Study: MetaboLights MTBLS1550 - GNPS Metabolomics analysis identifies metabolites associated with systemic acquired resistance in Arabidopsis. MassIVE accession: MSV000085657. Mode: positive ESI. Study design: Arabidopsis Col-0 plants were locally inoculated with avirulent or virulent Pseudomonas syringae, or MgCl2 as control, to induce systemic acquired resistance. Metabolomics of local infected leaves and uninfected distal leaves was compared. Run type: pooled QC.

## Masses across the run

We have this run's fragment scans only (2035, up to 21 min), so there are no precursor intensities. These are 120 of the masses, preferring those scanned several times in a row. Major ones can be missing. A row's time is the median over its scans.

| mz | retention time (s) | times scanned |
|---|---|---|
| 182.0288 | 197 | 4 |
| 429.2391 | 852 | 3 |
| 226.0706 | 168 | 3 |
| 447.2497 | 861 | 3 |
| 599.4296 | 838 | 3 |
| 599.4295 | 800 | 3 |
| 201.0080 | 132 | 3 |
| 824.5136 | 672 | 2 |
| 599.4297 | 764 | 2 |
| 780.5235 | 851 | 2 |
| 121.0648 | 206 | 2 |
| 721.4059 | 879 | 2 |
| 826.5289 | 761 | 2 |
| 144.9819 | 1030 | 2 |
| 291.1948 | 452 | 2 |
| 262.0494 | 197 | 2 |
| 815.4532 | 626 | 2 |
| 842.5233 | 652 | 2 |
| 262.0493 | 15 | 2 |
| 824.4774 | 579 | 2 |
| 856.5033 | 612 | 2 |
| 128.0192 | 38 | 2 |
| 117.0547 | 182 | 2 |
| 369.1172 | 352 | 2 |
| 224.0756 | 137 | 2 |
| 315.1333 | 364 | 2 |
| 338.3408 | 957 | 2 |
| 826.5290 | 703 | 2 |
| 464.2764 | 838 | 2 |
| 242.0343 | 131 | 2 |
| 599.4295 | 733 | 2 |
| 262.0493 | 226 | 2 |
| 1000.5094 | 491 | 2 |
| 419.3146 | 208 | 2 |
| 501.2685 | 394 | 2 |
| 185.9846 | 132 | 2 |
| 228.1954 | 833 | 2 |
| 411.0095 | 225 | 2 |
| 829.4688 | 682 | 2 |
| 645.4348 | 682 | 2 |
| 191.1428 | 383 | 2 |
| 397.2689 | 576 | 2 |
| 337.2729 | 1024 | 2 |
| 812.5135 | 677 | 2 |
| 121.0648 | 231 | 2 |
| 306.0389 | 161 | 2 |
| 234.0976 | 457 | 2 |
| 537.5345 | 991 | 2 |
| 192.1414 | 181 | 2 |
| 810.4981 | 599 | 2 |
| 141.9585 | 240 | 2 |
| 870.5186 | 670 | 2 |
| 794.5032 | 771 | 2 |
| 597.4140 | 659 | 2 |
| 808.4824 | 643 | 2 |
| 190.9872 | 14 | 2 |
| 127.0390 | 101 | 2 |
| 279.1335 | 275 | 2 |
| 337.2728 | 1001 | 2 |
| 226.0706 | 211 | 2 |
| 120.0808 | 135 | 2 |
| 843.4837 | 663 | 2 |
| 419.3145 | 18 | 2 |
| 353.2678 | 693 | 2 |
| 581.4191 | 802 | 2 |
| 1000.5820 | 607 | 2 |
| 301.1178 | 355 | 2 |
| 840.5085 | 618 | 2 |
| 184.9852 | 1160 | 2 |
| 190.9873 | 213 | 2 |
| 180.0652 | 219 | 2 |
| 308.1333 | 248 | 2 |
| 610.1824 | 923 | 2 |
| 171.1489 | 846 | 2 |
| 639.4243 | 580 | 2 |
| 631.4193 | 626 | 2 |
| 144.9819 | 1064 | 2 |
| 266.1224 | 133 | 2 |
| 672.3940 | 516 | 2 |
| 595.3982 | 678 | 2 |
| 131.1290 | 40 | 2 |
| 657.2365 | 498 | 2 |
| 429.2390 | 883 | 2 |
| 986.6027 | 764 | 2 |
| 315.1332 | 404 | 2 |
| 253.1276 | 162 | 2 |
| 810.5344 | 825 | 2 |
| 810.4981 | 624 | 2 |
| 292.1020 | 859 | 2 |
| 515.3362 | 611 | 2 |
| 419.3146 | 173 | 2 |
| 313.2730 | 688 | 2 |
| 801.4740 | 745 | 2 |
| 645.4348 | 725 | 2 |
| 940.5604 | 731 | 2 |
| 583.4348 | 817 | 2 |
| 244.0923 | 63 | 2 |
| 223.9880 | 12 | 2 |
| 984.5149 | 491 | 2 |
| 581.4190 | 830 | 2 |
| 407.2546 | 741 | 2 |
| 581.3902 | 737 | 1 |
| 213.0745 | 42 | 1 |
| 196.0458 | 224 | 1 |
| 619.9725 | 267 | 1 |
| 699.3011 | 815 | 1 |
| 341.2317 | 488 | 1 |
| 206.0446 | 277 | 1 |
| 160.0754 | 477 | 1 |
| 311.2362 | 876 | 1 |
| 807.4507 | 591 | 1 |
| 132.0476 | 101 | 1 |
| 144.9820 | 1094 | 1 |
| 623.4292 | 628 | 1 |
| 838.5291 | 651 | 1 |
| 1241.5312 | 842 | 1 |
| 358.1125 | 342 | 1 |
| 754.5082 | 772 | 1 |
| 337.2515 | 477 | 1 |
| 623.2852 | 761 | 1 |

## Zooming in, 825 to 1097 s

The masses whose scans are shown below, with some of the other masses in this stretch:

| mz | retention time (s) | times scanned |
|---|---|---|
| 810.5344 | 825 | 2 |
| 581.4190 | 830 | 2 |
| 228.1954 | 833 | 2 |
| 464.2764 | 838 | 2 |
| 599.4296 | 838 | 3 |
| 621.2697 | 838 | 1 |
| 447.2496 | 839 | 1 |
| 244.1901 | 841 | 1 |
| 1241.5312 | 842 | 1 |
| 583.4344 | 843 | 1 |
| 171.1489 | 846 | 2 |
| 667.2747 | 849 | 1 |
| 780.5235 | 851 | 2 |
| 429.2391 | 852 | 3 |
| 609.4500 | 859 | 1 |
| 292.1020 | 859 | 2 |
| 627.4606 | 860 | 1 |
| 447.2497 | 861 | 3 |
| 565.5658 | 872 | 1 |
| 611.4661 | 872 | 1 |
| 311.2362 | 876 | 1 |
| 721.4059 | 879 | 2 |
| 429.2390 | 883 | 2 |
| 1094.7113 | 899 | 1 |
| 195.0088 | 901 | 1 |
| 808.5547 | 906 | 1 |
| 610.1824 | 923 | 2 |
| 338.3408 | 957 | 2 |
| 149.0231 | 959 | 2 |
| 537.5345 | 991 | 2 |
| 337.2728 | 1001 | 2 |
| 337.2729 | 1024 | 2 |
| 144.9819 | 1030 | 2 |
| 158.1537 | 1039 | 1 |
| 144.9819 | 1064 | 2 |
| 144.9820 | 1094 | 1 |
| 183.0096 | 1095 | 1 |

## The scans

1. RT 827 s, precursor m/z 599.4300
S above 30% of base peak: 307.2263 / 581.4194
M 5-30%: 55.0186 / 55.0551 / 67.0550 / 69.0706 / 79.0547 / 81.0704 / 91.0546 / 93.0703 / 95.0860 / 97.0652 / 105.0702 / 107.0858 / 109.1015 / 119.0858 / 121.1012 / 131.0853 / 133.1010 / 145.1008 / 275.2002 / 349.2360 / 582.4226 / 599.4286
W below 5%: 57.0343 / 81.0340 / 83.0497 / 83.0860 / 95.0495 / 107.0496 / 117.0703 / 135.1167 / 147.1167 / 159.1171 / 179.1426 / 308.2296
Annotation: Best ion formula, uncertain: C37H59O6+. Estimated probability 0.56.
Fragment ions: 599.4286 C37H59O6+ precursor | 581.4194 C37H57O5+ | 307.2263 C19H31O3+ | 275.2002 C18H27O2+ | 179.1426 C12H19O+ | 147.1167 C11H15+ | 145.1008 C11H13+ | 135.1167 C10H15+ | 133.1010 C10H13+ | 131.0853 C10H11+ | 121.1012 C9H13+ | 119.0858 C9H11+ | 117.0703 C9H9+ | 109.1015 C8H13+ | 107.0858 C8H11+ | 107.0496 C7H7O+ | 105.0702 C8H9+ | 97.0652 C6H9O+ | 95.0860 C7H11+ | 95.0495 C6H7O+ | 93.0703 C7H9+ | 91.0546 C7H7+ | 81.0704 C6H9+ | 79.0547 C6H7+ | 69.0706 C5H9+ | 67.0550 C5H7+ | 57.0343 C3H5O+ | 55.0551 C4H7+ | 55.0186 C3H3O+

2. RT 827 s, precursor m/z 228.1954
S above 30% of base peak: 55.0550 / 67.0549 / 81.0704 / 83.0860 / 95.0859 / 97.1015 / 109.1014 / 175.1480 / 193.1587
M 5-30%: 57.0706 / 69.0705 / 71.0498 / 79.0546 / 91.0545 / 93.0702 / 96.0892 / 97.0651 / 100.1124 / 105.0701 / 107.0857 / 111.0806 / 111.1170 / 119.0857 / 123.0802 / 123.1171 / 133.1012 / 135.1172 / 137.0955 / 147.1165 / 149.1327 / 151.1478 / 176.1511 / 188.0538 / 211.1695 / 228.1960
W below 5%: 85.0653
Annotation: Composition C13H26NO2+; not identified further. Estimated probability 1.00.
Fragment ions: 228.1960 C13H26NO2+ precursor | 211.1695 C13H23O2+ | 193.1587 C13H21O+ | 175.1480 C13H19+ | 151.1478 C11H19+ | 149.1327 C11H17+ | 147.1165 C11H15+ | 135.1172 C10H15+ | 133.1012 C10H13+ | 123.1171 C9H15+ | 123.0802 C8H11O+ | 119.0857 C9H11+ | 111.1170 C8H15+ | 111.0806 C7H11O+ | 109.1014 C8H13+ | 107.0857 C8H11+ | 105.0701 C8H9+ | 100.1124 C6H14N+ | 97.1015 C7H13+ | 97.0651 C6H9O+ | 95.0859 C7H11+ | 93.0702 C7H9+ | 91.0545 C7H7+ | 85.0653 C5H9O+ | 83.0860 C6H11+ | 81.0704 C6H9+ | 79.0546 C6H7+ | 71.0498 C4H7O+ | 69.0705 C5H9+ | 67.0549 C5H7+ | 57.0706 C4H9+ | 55.0550 C4H7+

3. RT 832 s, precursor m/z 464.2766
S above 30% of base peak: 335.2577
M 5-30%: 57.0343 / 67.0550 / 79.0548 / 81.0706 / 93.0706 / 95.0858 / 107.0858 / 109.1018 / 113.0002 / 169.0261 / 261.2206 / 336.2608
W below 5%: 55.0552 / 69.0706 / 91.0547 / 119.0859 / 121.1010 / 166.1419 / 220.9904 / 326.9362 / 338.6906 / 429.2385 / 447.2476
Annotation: Ion C22H43NO7P+, likely [M+NH4]+ of C22H39O7P; structure open. Estimated probability 0.94. Class: Glycerophospholipids.
Candidates for C22H39O7P [M+NH4]+, with the chance of each: CCC=CCC=CCC=CCCCCCCCC(=O)OCC(O)COP(=O)(O)OC (in silico): 0.16 | CCC=CCC=CCC=CCCCCCCCC(=O)OC(CO)COP(=O)(O)OC (in silico): 0.03 | something else: 0.81
Fragment ions: 335.2577 C21H35O3+ | 169.0261 C4H10O5P+ | 113.0002 CH6O4P+ | 109.1018 C8H13+ | 107.0858 C8H11+ | 95.0858 C7H11+ | 93.0706 C7H9+ | 81.0706 C6H9+ | 79.0548 C6H7+ | 67.0550 C5H7+ | 57.0343 C3H5O+

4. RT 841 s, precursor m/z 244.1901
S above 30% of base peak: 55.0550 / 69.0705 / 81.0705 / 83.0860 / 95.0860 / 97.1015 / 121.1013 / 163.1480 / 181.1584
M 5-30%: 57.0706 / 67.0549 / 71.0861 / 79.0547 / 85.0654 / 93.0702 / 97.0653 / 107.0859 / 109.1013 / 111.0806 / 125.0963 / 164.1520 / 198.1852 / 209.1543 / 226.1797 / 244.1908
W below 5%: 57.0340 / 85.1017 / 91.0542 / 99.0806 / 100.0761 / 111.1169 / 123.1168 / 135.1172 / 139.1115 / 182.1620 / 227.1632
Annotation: Ion C13H26NO3+, likely [M+H]+ of C13H25NO3; structure open. Estimated probability 0.92.
Candidates for C13H25NO3 [M+H]+, with the chance of each: 13-amino-13-oxotridecanoic acid, NC(=O)CCCCCCCCCCCC(=O)O (in silico): 0.13 | something else: 0.87
Fragment ions: 244.1908 C13H26NO3+ precursor | 226.1797 C13H24NO2+ | 209.1543 C13H21O2+ | 198.1852 C12H24NO+ | 181.1584 C12H21O+ | 163.1480 C12H19+ | 135.1172 C10H15+ | 125.0963 C8H13O+ | 121.1013 C9H13+ | 111.1169 C8H15+ | 111.0806 C7H11O+ | 109.1013 C8H13+ | 107.0859 C8H11+ | 100.0761 C5H10NO+ | 99.0806 C6H11O+ | 97.1015 C7H13+ | 97.0653 C6H9O+ | 95.0860 C7H11+ | 93.0702 C7H9+ | 85.0654 C5H9O+ | 83.0860 C6H11+ | 81.0705 C6H9+ | 79.0547 C6H7+ | 71.0861 C5H11+ | 69.0705 C5H9+ | 67.0549 C5H7+ | 57.0706 C4H9+ | 55.0550 C4H7+

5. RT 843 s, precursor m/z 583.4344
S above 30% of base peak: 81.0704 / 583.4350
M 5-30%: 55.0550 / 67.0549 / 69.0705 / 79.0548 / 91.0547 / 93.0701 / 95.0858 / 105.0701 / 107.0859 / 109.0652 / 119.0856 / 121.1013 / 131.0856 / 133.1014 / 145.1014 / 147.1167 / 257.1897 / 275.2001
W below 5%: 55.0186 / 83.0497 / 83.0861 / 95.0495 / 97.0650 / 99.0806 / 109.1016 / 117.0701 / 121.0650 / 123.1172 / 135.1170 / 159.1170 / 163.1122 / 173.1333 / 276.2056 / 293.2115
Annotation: By mass alone: 173.1333 C13H17+, 163.1122 C11H15O+, 159.1170 C12H15+, 147.1167 C11H15+, 145.1014 C11H13+, 135.1170 C10H15+, 133.1014 C10H13+, 131.0856 C10H11+, 123.1172 C9H15+, 121.1013 C9H13+, 121.0650 C8H9O+, 119.0856 C9H11+, 117.0701 C9H9+, 109.1016 C8H13+, 109.0652 C7H9O+, 107.0859 C8H11+, 105.0701 C8H9+, 99.0806 C6H11O+, 95.0858 C7H11+, 95.0495 C6H7O+, 93.0701 C7H9+, 91.0547 C7H7+, 83.0861 C6H11+, 83.0497 C5H7O+, 81.0704 C6H9+, 79.0548 C6H7+, 69.0705 C5H9+. No confident formula. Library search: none.

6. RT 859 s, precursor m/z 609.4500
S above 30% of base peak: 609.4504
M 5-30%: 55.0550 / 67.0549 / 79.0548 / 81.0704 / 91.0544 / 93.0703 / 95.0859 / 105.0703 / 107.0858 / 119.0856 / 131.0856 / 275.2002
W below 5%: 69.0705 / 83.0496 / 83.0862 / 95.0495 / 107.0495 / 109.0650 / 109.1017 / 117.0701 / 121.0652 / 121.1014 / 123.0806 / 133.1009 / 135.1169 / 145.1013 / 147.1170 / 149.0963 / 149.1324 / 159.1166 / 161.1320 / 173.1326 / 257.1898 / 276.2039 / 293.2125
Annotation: Composition C39H61O5+; not identified further. Estimated probability 0.93.
Fragment ions: 609.4504 C39H61O5+ precursor | 293.2125 C18H29O3+ | 275.2002 C18H27O2+ | 257.1898 C18H25O+ | 173.1326 C13H17+ | 161.1320 C12H17+ | 159.1166 C12H15+ | 149.1324 C11H17+ | 149.0963 C10H13O+ | 147.1170 C11H15+ | 145.1013 C11H13+ | 135.1169 C10H15+ | 133.1009 C10H13+ | 131.0856 C10H11+ | 123.0806 C8H11O+ | 121.1014 C9H13+ | 121.0652 C8H9O+ | 119.0856 C9H11+ | 117.0701 C9H9+ | 109.1017 C8H13+ | 109.0650 C7H9O+ | 107.0858 C8H11+ | 107.0495 C7H7O+ | 105.0703 C8H9+ | 95.0859 C7H11+ | 95.0495 C6H7O+ | 93.0703 C7H9+ | 91.0544 C7H7+ | 83.0862 C6H11+ | 83.0496 C5H7O+ | 81.0704 C6H9+ | 79.0548 C6H7+ | 69.0705 C5H9+ | 67.0549 C5H7+ | 55.0550 C4H7+

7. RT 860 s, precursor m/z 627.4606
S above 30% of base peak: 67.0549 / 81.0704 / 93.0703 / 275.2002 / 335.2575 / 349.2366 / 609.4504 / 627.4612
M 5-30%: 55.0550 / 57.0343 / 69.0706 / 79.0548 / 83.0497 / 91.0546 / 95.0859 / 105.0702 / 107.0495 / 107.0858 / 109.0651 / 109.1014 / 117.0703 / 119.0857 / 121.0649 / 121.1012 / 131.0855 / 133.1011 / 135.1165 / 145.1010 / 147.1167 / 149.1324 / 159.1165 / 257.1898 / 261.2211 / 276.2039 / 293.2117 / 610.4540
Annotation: Best ion formula, uncertain: C39H63O6+. Estimated probability 0.76.
Fragment ions: 627.4612 C39H63O6+ precursor | 609.4504 C39H61O5+ | 335.2575 C21H35O3+ | 293.2117 C18H29O3+ | 275.2002 C18H27O2+ | 261.2211 C18H29O+ | 257.1898 C18H25O+ | 159.1165 C12H15+ | 149.1324 C11H17+ | 147.1167 C11H15+ | 145.1010 C11H13+ | 135.1165 C10H15+ | 133.1011 C10H13+ | 131.0855 C10H11+ | 121.1012 C9H13+ | 121.0649 C8H9O+ | 119.0857 C9H11+ | 117.0703 C9H9+ | 109.1014 C8H13+ | 109.0651 C7H9O+ | 107.0858 C8H11+ | 107.0495 C7H7O+ | 105.0702 C8H9+ | 95.0859 C7H11+ | 93.0703 C7H9+ | 91.0546 C7H7+ | 83.0497 C5H7O+ | 81.0704 C6H9+ | 79.0548 C6H7+ | 69.0706 C5H9+ | 67.0549 C5H7+ | 57.0343 C3H5O+ | 55.0550 C4H7+

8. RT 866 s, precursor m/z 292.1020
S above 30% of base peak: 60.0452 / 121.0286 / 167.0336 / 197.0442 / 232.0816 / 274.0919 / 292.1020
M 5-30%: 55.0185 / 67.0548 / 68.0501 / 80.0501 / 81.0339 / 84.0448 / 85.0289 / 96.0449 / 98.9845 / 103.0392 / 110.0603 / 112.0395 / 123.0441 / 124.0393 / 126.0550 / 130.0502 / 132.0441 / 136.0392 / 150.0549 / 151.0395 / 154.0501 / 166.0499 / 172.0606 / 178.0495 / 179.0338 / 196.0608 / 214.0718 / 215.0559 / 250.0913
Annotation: Composition C11H18NO8+; not identified further. Estimated probability 1.00.
Fragment ions: 292.1020 C11H18NO8+ precursor | 274.0919 C11H16NO7+ | 232.0816 C9H14NO6+ | 215.0559 C9H11O6+ | 214.0718 C9H12NO5+ | 197.0442 C9H9O5+ | 196.0608 C9H10NO4+ | 179.0338 C9H7O4+ | 178.0495 C9H8NO3+ | 172.0606 C7H10NO4+ | 167.0336 C8H7O4+ | 166.0499 C8H8NO3+ | 154.0501 C7H8NO3+ | 151.0395 C8H7O3+ | 150.0549 C8H8NO2+ | 136.0392 C7H6NO2+ | 132.0441 C8H6NO+ | 130.0502 C5H8NO3+ | 126.0550 C6H8NO2+ | 124.0393 C6H6NO2+ | 123.0441 C7H7O2+ | 121.0286 C7H5O2+ | 112.0395 C5H6NO2+ | 110.0603 C6H8NO+ | 103.0392 C4H7O3+ | 96.0449 C5H6NO+ | 85.0289 C4H5O2+ | 84.0448 C4H6NO+ | 81.0339 C5H5O+ | 80.0501 C5H6N+ | 68.0501 C4H6N+ | 67.0548 C5H7+ | 60.0452 C2H6NO+ | 55.0185 C3H3O+

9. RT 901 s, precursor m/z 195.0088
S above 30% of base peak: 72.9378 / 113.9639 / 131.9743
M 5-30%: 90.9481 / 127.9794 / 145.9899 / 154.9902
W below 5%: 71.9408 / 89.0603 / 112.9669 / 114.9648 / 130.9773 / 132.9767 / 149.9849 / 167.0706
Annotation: Likely inorganic or metal-containing ion. Estimated probability 0.80.

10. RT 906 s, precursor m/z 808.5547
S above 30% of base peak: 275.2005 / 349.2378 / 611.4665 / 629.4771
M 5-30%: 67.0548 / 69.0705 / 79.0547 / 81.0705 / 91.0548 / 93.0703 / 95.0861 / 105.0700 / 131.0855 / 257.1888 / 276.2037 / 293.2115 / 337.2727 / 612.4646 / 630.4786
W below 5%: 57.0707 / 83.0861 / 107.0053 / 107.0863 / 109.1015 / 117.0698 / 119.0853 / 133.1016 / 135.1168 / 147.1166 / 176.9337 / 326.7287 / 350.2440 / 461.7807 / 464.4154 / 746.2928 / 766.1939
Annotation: By mass alone: 131.0855 C10H11+, 105.0700 C8H9+, 95.0861 C7H11+, 93.0703 C7H9+, 91.0548 C7H7+, 81.0705 C6H9+, 79.0547 C6H7+, 69.0705 C5H9+, 67.0548 C5H7+. No confident formula. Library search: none.

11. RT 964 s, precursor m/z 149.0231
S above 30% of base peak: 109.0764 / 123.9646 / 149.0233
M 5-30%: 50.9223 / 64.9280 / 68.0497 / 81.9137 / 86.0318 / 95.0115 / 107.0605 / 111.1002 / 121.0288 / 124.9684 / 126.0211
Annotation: Best ion formula, uncertain: C8H5O3+.

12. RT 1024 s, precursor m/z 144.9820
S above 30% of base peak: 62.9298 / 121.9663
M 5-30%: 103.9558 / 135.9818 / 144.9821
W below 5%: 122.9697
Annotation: Likely inorganic or metal-containing ion. Estimated probability 0.80.

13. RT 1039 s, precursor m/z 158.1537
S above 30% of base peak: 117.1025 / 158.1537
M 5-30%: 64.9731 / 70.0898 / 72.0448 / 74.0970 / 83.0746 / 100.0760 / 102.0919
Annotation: Ion C9H20NO+, likely [M+H]+ of C9H19NO; structure open.

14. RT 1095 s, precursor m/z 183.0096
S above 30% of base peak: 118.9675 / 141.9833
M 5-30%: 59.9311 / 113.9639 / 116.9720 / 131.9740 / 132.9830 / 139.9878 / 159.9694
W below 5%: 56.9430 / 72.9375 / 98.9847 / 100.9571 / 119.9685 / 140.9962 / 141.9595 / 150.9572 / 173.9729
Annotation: Likely inorganic or metal-containing ion. Estimated probability 0.80.

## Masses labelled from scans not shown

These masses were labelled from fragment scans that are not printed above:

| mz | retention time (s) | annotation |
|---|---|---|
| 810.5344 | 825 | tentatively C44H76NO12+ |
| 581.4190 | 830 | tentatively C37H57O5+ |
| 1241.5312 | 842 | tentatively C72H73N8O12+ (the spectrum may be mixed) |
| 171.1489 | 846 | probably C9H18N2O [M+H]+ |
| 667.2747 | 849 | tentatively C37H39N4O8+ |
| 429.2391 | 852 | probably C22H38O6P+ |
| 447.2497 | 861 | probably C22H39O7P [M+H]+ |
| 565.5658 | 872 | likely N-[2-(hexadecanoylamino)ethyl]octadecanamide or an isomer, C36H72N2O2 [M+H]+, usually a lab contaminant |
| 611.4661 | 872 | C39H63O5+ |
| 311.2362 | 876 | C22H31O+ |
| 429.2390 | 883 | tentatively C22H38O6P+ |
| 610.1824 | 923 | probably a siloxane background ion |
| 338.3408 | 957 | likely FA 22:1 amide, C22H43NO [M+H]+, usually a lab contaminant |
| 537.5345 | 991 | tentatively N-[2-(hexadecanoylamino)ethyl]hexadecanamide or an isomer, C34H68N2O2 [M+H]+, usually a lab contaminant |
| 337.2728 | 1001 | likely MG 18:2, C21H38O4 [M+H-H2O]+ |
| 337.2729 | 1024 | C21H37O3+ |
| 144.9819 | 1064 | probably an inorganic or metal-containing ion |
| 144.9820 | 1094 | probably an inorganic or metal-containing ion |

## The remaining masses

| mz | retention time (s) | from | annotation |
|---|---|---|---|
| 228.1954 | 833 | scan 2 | C13H26NO2+ |
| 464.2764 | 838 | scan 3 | probably C22H39O7P [M+NH4]+ |
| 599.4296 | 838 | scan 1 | tentatively C37H59O6+ |
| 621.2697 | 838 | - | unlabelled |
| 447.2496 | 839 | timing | probably [M+H]+ of the molecule that gives 464.2764 (C22H39O7P) |
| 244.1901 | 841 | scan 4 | probably C13H25NO3 [M+H]+ |
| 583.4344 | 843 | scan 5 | unlabelled |
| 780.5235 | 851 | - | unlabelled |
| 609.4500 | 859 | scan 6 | C39H61O5+ |
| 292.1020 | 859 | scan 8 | C11H18NO8+ |
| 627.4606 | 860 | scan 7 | tentatively C39H63O6+ |
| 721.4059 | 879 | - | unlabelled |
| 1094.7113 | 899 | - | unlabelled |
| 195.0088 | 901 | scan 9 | probably an inorganic or metal-containing ion |
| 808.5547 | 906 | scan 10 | unlabelled |
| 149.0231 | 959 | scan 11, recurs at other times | tentatively C8H5O3+ (perhaps background, or a peak's tail) |
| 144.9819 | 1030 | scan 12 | probably an inorganic or metal-containing ion |
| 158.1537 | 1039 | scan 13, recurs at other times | probably C9H19NO [M+H]+ (perhaps background, or a peak's tail) |
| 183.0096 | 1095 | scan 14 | probably an inorganic or metal-containing ion |

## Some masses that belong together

- At 838 s, 2 masses probably come from one molecule, C22H39O7P: 464.2764 [M+NH4]+ and 447.2496 [M+H]+.